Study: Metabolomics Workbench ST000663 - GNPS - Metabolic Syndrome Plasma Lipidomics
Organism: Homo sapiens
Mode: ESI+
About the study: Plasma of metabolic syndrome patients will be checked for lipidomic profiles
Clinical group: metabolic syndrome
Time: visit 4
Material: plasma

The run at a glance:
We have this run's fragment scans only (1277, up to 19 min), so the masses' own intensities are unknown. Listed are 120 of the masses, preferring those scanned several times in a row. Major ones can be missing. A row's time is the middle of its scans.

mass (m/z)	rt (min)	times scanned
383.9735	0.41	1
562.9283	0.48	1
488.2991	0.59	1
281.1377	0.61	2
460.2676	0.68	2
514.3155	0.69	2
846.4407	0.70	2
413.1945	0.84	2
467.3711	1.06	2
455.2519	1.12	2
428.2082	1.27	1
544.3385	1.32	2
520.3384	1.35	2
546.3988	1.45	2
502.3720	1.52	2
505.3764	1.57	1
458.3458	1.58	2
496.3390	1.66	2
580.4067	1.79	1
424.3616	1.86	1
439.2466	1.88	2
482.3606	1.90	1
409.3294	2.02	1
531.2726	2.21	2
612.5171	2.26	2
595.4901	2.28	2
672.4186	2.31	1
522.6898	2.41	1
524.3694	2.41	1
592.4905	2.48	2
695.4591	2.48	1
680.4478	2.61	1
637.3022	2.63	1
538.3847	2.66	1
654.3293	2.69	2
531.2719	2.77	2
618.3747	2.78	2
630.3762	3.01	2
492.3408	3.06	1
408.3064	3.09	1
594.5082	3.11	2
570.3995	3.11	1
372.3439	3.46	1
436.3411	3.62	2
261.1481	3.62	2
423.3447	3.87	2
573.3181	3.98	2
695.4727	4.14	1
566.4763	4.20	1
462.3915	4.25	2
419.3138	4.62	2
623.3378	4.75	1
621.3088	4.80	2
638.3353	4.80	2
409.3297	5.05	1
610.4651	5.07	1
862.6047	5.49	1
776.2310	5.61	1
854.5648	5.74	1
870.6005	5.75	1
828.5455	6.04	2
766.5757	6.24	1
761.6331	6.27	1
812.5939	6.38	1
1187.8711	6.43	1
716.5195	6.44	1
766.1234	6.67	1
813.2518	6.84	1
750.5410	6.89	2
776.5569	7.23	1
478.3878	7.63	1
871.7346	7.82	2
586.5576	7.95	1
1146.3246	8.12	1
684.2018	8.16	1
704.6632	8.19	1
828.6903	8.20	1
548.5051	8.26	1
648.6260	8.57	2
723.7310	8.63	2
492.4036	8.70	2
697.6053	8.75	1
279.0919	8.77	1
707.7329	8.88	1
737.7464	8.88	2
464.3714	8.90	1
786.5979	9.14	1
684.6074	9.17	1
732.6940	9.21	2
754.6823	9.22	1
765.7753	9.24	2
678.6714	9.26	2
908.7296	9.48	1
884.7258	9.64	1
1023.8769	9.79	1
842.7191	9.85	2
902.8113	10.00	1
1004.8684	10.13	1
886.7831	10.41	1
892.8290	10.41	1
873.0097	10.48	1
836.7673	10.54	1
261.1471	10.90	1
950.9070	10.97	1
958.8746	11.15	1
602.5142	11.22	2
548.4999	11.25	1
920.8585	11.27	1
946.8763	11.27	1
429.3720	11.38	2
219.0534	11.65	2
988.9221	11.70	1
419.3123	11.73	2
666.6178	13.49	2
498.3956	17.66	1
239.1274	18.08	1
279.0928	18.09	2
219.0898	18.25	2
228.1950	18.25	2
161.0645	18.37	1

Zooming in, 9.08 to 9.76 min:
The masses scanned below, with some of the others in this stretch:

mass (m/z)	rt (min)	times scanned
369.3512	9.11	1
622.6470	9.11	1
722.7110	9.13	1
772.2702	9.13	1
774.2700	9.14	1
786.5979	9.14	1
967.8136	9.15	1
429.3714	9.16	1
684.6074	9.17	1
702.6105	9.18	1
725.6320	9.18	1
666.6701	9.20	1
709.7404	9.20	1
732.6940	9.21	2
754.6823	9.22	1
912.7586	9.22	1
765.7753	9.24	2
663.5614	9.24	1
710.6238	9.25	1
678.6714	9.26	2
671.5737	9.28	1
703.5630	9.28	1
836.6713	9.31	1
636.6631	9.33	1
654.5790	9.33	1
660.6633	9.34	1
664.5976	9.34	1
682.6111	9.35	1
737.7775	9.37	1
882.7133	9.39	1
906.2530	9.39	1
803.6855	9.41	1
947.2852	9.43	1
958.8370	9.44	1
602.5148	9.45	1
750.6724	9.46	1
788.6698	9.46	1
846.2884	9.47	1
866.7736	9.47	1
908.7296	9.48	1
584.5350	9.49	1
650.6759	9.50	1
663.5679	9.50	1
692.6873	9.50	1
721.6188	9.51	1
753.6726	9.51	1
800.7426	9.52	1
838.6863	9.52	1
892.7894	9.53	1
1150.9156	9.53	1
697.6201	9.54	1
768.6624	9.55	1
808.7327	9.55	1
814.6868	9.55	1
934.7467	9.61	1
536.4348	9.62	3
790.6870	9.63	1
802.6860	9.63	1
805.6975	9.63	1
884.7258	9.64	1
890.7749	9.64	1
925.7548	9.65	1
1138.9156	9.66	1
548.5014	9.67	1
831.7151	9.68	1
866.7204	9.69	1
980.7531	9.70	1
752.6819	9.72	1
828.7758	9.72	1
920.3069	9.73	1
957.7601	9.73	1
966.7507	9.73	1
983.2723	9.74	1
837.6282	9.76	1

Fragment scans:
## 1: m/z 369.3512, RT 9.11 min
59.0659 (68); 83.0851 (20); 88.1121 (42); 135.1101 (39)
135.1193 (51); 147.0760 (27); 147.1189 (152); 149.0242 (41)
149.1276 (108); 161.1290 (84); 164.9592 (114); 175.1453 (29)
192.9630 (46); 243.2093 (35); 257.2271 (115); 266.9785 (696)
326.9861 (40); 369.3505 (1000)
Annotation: Tentative composition C27H45+. This scan alone may not settle the call.

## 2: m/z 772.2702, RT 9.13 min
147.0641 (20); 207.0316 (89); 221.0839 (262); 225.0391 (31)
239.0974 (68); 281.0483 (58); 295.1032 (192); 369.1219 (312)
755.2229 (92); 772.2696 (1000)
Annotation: Reads as siloxane background ion. This scan alone may not settle the call.

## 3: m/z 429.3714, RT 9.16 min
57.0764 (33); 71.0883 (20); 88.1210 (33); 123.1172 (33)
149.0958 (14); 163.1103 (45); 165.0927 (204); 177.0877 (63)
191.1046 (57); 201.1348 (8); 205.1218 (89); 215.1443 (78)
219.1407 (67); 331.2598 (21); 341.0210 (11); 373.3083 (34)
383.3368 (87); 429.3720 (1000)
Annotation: Composition C29H49O2+; not identified further. This scan alone may not settle the call.

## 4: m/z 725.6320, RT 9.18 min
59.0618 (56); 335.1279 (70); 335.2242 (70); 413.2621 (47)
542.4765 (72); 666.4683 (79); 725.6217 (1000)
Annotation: Tentative composition C43H85N2O6+. This ion alone may not settle the call.

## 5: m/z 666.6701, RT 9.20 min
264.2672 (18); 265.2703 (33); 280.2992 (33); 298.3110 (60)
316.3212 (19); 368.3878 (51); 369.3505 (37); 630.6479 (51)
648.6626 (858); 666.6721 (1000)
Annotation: Ion C43H88NO3+, likely [M+H]+ of C43H87NO3; structure open. This scan alone may not settle the call.
Annotated peaks: 666.6721 precursor; 648.6626 C43H86NO2+; 368.3878 C24H50NO+; 298.3110 C19H40NO+

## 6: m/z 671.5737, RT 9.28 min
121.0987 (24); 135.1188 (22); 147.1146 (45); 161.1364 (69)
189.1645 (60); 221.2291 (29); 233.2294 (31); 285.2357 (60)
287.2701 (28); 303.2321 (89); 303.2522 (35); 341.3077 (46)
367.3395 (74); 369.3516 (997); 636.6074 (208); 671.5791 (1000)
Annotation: Tentatively the lipid CE 20:5 (C47H74O2, [M+H]+). This scan alone may not settle the call.
Annotated peaks: 671.5791 precursor; 369.3516 C27H45+; 303.2321 C20H31O2+; 189.1645 C14H21+

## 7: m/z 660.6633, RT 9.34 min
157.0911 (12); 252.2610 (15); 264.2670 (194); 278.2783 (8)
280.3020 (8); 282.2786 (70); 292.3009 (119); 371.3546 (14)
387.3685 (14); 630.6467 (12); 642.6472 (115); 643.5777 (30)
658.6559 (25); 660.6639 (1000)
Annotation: Composition C44H86NO2+; not identified further. This scan alone may not settle the call.

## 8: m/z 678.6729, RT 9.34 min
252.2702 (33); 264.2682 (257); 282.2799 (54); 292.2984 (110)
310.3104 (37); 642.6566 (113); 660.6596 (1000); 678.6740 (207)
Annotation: Composition C44H88NO3+; not identified further.

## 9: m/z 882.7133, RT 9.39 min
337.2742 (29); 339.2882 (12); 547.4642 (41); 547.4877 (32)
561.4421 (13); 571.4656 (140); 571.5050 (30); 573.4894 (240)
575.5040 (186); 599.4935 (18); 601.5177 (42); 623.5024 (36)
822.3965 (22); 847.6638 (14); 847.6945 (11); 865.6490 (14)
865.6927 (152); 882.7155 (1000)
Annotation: Ion C55H96NO7+, likely [M+NH4]+ of C55H92O7; structure open.
Annotated peaks: 882.7155 precursor; 865.6927 C55H93O7+; 623.5024 C41H67O4+; 601.5177 C39H69O4+; 575.5040 C37H67O4+; 573.4894 C37H65O4+; 547.4877 C39H63O+; 547.4642 C34H61NO4+•; 339.2882 C21H39O3+; 337.2742 C21H37O3+

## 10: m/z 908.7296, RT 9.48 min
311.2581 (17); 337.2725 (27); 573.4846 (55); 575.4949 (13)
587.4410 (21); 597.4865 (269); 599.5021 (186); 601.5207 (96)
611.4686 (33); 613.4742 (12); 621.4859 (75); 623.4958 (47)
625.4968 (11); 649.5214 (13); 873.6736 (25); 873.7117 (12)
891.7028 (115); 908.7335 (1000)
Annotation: Ion C57H98NO7+, likely [M+NH4]+ of C57H94O7; structure open.
Annotated peaks: 908.7335 precursor; 891.7028 C57H95O7+; 649.5214 C43H69O4+; 623.4958 C40H65NO4+•; 621.4859 C41H65O4+; 611.4686 C39H63O5+; 601.5207 C39H69O4+; 599.5021 C39H67O4+; 597.4865 C39H65O4+; 337.2725 C21H37O3+; 311.2581 C19H35O3+

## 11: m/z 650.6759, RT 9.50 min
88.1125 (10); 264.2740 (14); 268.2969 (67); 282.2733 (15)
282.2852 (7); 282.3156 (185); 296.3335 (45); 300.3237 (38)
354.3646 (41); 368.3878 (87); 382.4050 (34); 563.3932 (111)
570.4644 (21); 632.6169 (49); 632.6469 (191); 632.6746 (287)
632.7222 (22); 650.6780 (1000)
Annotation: Tentative composition C43H88NO2+. This scan alone may not settle the call.
Annotated peaks: 650.6780 precursor; 632.6746 C43H86NO+; 382.4050 C25H52NO+; 368.3878 C24H50NO+; 296.3335 C20H42N+; 282.3156 C19H40N+

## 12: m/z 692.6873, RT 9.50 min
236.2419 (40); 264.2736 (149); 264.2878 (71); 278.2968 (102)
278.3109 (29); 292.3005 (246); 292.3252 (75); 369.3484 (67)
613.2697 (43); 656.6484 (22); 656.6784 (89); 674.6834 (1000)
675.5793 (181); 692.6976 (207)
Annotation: Probably Cer 45:1;O2, C45H89NO3, as [M+H]+. This scan alone may not settle the call.
Annotated peaks: 692.6976 precursor; 674.6834 C45H88NO2+; 292.3005 C20H38N+

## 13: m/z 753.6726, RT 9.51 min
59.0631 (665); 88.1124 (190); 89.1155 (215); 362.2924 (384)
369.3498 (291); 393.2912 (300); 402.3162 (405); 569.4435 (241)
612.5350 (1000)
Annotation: Tentative composition C45H89N2O6+. This ion alone may not settle the call.
Annotated peaks: 402.3162 C29H40N+; 362.2924 C19H40NO5+; 88.1124 C5H14N+

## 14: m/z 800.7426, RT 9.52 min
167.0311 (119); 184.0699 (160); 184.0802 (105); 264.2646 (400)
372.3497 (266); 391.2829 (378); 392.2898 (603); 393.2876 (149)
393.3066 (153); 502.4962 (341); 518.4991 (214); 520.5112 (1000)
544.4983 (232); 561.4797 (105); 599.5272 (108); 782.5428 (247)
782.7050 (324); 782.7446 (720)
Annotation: Ion C52H98NO4+, likely [M+H]+ of C52H97NO4; structure open. This scan alone may not settle the call.
Annotated peaks: 782.7446 C52H96NO3+; 599.5272 C39H69NO3+•; 561.4797 C35H63NO4+•; 520.5112 C34H66NO2+; 502.4962 C34H64NO+; 393.2876 C23H39NO4+•; 391.2829 C24H39O4+; 372.3497 C22H46NO3+
Possible structures for C52H97NO4 [M+H]+ (probability): CCCCCC=CCC=CCCCCCCCC(=O)OCC(NC(=O)CCCCCCCCCCCCCCC)C(O)C=CCCCCCCCCCCCCC (in silico): 0.12; none of these: 0.88

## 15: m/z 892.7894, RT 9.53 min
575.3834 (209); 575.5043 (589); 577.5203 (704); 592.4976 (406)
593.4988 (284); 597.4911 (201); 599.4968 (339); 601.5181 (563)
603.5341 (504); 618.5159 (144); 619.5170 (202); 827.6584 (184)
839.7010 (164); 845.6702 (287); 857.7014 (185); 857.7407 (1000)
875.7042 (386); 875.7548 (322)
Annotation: Composition C55H106NO7+; not identified further. This scan alone may not settle the call.

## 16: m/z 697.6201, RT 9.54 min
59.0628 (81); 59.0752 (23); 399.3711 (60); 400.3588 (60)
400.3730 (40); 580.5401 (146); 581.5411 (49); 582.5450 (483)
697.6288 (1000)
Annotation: Tentative composition C45H81N2O3+. This ion alone may not settle the call.

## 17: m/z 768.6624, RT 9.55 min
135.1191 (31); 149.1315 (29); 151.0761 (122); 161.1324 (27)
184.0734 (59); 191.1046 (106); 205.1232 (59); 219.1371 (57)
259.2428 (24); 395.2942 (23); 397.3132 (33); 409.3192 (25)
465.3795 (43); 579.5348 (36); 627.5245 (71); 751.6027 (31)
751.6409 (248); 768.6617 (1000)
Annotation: Ion C53H86NO2+, likely [M+NH4]+ of C53H82O2; structure open. Class: Prenol lipids.
Annotated peaks: 768.6617 precursor; 751.6409 C53H83O2+; 579.5348 C40H69NO+•; 397.3132 C27H41O2+; 395.2942 C27H39O2+; 259.2428 C19H31+; 219.1371 C14H19O2+; 205.1232 C13H17O2+; 161.1324 C12H17+; 151.0761 C9H11O2+

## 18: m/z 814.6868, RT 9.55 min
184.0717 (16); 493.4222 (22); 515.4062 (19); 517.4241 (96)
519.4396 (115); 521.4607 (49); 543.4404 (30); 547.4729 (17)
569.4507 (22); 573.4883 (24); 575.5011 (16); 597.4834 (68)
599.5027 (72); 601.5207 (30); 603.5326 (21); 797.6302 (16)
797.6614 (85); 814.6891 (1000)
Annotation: Composition C51H92NO6+; not identified further. Class: Glycerolipids.
Annotated peaks: 814.6891 precursor; 797.6614 C51H89O6+; 603.5326 C39H71O4+; 601.5207 C39H69O4+; 599.5027 C39H67O4+; 575.5011 C37H67O4+; 573.4883 C37H65O4+; 547.4729 C35H63O4+; 543.4404 C35H59O4+; 519.4396 C33H59O4+; 517.4241 C33H57O4+

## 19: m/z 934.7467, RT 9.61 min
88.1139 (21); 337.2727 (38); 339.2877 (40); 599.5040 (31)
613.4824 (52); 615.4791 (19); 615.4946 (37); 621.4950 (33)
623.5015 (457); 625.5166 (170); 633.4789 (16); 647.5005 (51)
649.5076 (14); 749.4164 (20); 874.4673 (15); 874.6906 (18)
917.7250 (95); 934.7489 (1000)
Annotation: Ion C59H100NO7+, likely [M+NH4]+ of C59H96O7; structure open.
Annotated peaks: 934.7489 precursor; 917.7250 C59H97O7+; 647.5005 C43H67O4+; 625.5166 C41H69O4+; 623.5015 C41H67O4+; 615.4791 C42H63O3+; 613.4824 C39H65O5+; 599.5040 C39H67O4+; 339.2877 C21H39O3+; 337.2727 C21H37O3+

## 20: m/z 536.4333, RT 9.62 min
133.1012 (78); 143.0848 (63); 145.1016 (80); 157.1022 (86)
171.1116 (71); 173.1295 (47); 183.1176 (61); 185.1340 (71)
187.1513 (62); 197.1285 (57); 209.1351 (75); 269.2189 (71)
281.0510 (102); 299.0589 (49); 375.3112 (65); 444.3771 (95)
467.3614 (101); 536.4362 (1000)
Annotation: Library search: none. No formula scored well. Fragments with one fitting formula: 157.1022 C12H13+, 145.1016 C11H13+, 133.1012 C10H13+.

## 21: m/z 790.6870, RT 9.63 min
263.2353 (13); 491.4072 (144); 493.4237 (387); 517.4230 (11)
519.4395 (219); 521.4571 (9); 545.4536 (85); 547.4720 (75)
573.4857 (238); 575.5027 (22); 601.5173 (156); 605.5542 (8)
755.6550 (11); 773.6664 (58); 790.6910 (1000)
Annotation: Level 3: TG 46:3 | C49H88O6 | [M+NH4]+.
Annotated peaks: 790.6910 precursor; 773.6664 C49H89O6+; 601.5173 C39H69O4+; 575.5027 C37H67O4+; 573.4857 C37H65O4+; 547.4720 C35H63O4+; 545.4536 C35H61O4+; 519.4395 C33H59O4+; 493.4237 C31H57O4+; 491.4072 C31H55O4+

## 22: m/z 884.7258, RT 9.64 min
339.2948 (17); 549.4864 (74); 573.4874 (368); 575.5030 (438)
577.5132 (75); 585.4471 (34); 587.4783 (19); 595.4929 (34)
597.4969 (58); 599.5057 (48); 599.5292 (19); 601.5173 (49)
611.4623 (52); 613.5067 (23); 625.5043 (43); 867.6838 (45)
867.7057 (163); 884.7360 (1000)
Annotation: Tentative composition C55H98NO7+.
Annotated peaks: 884.7360 precursor; 867.7057 C55H95O7+; 625.5043 C37H69O7+; 613.5067 C36H69O7+; 601.5173 C39H69O4+; 599.5057 C39H67O4+; 595.4929 C36H67O6+; 575.5030 C37H67O4+; 573.4874 C37H65O4+; 549.4864 C35H65O4+

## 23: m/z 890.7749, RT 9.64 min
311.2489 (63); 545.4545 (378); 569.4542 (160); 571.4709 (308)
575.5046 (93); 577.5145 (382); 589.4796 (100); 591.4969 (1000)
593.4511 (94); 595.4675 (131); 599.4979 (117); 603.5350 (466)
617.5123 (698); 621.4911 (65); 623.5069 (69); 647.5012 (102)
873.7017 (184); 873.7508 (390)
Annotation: Ion C55H104NO7+, likely [M+NH4]+ of C55H100O7; structure open. Class: Glycerolipids.
Annotated peaks: 873.7508 C55H101O7+; 617.5123 C39H69O5+; 603.5350 C39H71O4+; 591.4969 C37H67O5+; 589.4796 C37H65O5+; 575.5046 C37H67O4+; 545.4545 C35H61O4+

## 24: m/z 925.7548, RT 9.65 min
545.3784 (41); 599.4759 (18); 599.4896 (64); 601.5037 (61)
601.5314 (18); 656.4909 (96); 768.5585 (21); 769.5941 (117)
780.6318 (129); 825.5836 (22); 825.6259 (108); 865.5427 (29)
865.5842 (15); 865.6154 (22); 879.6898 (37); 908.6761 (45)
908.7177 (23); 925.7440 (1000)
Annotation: Composition C57H101N2O7+; not identified further. This ion alone may not settle the call.
Annotated peaks: 780.6318 C50H84O6+•; 769.5941 C48H81O7+; 656.4909 C40H66NO6+; 601.5037 C35H69O7+; 599.4896 C35H67O7+

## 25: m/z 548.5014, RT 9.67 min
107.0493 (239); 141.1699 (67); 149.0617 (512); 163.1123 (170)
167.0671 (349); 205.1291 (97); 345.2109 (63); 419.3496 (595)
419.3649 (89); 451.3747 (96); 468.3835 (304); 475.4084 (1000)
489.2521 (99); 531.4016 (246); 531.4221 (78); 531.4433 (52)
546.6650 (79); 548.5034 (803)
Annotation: Composition C35H66NO3+; not identified further. This scan alone may not settle the call. Much of the strong signal is not assigned to this ion.

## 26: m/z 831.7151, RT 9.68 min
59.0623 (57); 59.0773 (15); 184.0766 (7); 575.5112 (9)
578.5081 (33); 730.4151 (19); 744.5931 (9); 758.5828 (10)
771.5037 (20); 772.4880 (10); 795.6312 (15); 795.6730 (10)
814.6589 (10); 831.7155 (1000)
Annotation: Tentative composition C51H95N2O6+. This ion alone may not settle the call.

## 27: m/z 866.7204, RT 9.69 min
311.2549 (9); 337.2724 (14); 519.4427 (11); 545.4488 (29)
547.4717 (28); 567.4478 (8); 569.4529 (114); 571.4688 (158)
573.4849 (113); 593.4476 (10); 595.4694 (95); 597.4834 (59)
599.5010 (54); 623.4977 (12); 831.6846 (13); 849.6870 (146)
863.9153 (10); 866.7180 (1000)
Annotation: Composition C55H96NO6+; not identified further.

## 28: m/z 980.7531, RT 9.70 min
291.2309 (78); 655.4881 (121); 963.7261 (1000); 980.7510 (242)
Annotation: Tentative composition C58H103NNaO9+. This ion alone may not settle the call.
Annotated peaks: 980.7510 precursor; 963.7261 C58H100NaO9+; 655.4881 C39H68NaO6+

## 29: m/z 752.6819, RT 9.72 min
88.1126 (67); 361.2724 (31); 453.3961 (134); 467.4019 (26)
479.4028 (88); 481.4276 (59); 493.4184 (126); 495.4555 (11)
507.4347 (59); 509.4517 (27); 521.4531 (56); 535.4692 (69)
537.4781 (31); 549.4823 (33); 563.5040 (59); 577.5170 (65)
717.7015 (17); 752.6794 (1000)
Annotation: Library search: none. No formula scored well. Fragments with one fitting formula: 88.1126 C5H14N+.

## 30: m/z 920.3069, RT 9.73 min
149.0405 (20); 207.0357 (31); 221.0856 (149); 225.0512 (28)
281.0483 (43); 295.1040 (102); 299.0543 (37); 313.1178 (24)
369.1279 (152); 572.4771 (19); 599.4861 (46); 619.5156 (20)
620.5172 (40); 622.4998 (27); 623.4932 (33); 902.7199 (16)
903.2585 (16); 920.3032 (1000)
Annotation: Reads as siloxane background ion. This scan alone may not settle the call.

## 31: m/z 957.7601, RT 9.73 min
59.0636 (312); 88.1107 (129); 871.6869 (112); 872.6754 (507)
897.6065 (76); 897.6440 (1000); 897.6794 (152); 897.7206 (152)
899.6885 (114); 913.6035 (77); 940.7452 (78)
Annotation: Tentative composition C61H101N2O6+. This ion alone may not settle the call.

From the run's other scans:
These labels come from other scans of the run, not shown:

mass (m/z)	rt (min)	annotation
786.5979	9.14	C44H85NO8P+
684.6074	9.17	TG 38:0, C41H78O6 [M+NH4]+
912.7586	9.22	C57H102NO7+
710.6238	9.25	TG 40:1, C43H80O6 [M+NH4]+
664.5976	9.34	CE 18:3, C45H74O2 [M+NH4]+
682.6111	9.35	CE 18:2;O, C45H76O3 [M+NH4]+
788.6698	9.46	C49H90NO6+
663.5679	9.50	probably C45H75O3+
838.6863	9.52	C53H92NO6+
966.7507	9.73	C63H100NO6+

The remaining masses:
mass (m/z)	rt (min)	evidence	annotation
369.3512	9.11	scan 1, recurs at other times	tentatively C27H45+ (perhaps background, or a peak's tail)
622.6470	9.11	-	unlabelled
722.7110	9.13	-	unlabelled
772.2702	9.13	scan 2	probably a siloxane background ion
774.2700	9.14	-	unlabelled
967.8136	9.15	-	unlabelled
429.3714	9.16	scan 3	probably C29H49O2+
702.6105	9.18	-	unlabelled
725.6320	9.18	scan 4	tentatively C43H85N2O6+
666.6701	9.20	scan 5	probably C43H87NO3 [M+H]+
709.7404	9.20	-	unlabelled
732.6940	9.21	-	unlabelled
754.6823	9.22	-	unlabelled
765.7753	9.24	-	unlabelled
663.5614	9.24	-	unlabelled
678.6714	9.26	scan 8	probably C44H88NO3+
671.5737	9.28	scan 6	tentatively CE 20:5, C47H74O2 [M+H]+
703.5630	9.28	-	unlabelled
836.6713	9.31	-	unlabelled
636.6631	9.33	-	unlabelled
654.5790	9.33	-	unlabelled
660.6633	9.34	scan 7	probably C44H86NO2+
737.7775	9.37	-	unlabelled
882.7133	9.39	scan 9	probably C55H92O7 [M+NH4]+
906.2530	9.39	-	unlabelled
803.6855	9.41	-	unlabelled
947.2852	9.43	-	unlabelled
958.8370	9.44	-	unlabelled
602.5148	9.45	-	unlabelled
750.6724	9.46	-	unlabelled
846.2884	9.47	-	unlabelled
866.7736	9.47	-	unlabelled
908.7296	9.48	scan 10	probably C57H94O7 [M+NH4]+
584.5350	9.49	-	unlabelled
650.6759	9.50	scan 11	tentatively C43H88NO2+
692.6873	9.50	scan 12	likely Cer 45:1;O2, C45H89NO3 [M+H]+
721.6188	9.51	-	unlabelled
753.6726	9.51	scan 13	tentatively C45H89N2O6+
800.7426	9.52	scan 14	probably C52H97NO4 [M+H]+
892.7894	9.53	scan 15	probably C55H106NO7+
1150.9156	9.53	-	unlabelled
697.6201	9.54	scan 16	tentatively C45H81N2O3+
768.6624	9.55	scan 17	probably C53H82O2 [M+NH4]+
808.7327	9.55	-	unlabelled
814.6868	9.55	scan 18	C51H92NO6+
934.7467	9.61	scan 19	probably C59H96O7 [M+NH4]+
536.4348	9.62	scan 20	unlabelled
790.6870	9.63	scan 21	TG 46:3, C49H88O6 [M+NH4]+
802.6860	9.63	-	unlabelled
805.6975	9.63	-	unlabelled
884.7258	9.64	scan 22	tentatively C55H98NO7+
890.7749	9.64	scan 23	probably C55H100O7 [M+NH4]+
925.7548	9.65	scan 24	probably C57H101N2O7+
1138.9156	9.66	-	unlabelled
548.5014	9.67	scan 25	probably C35H66NO3+ (the spectrum may be mixed)
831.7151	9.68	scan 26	tentatively C51H95N2O6+
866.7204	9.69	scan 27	probably C55H96NO6+
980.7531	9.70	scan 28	tentatively C58H103NNaO9+
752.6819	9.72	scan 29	unlabelled
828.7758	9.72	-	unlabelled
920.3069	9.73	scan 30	probably a siloxane background ion
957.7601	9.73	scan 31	tentatively C61H101N2O6+
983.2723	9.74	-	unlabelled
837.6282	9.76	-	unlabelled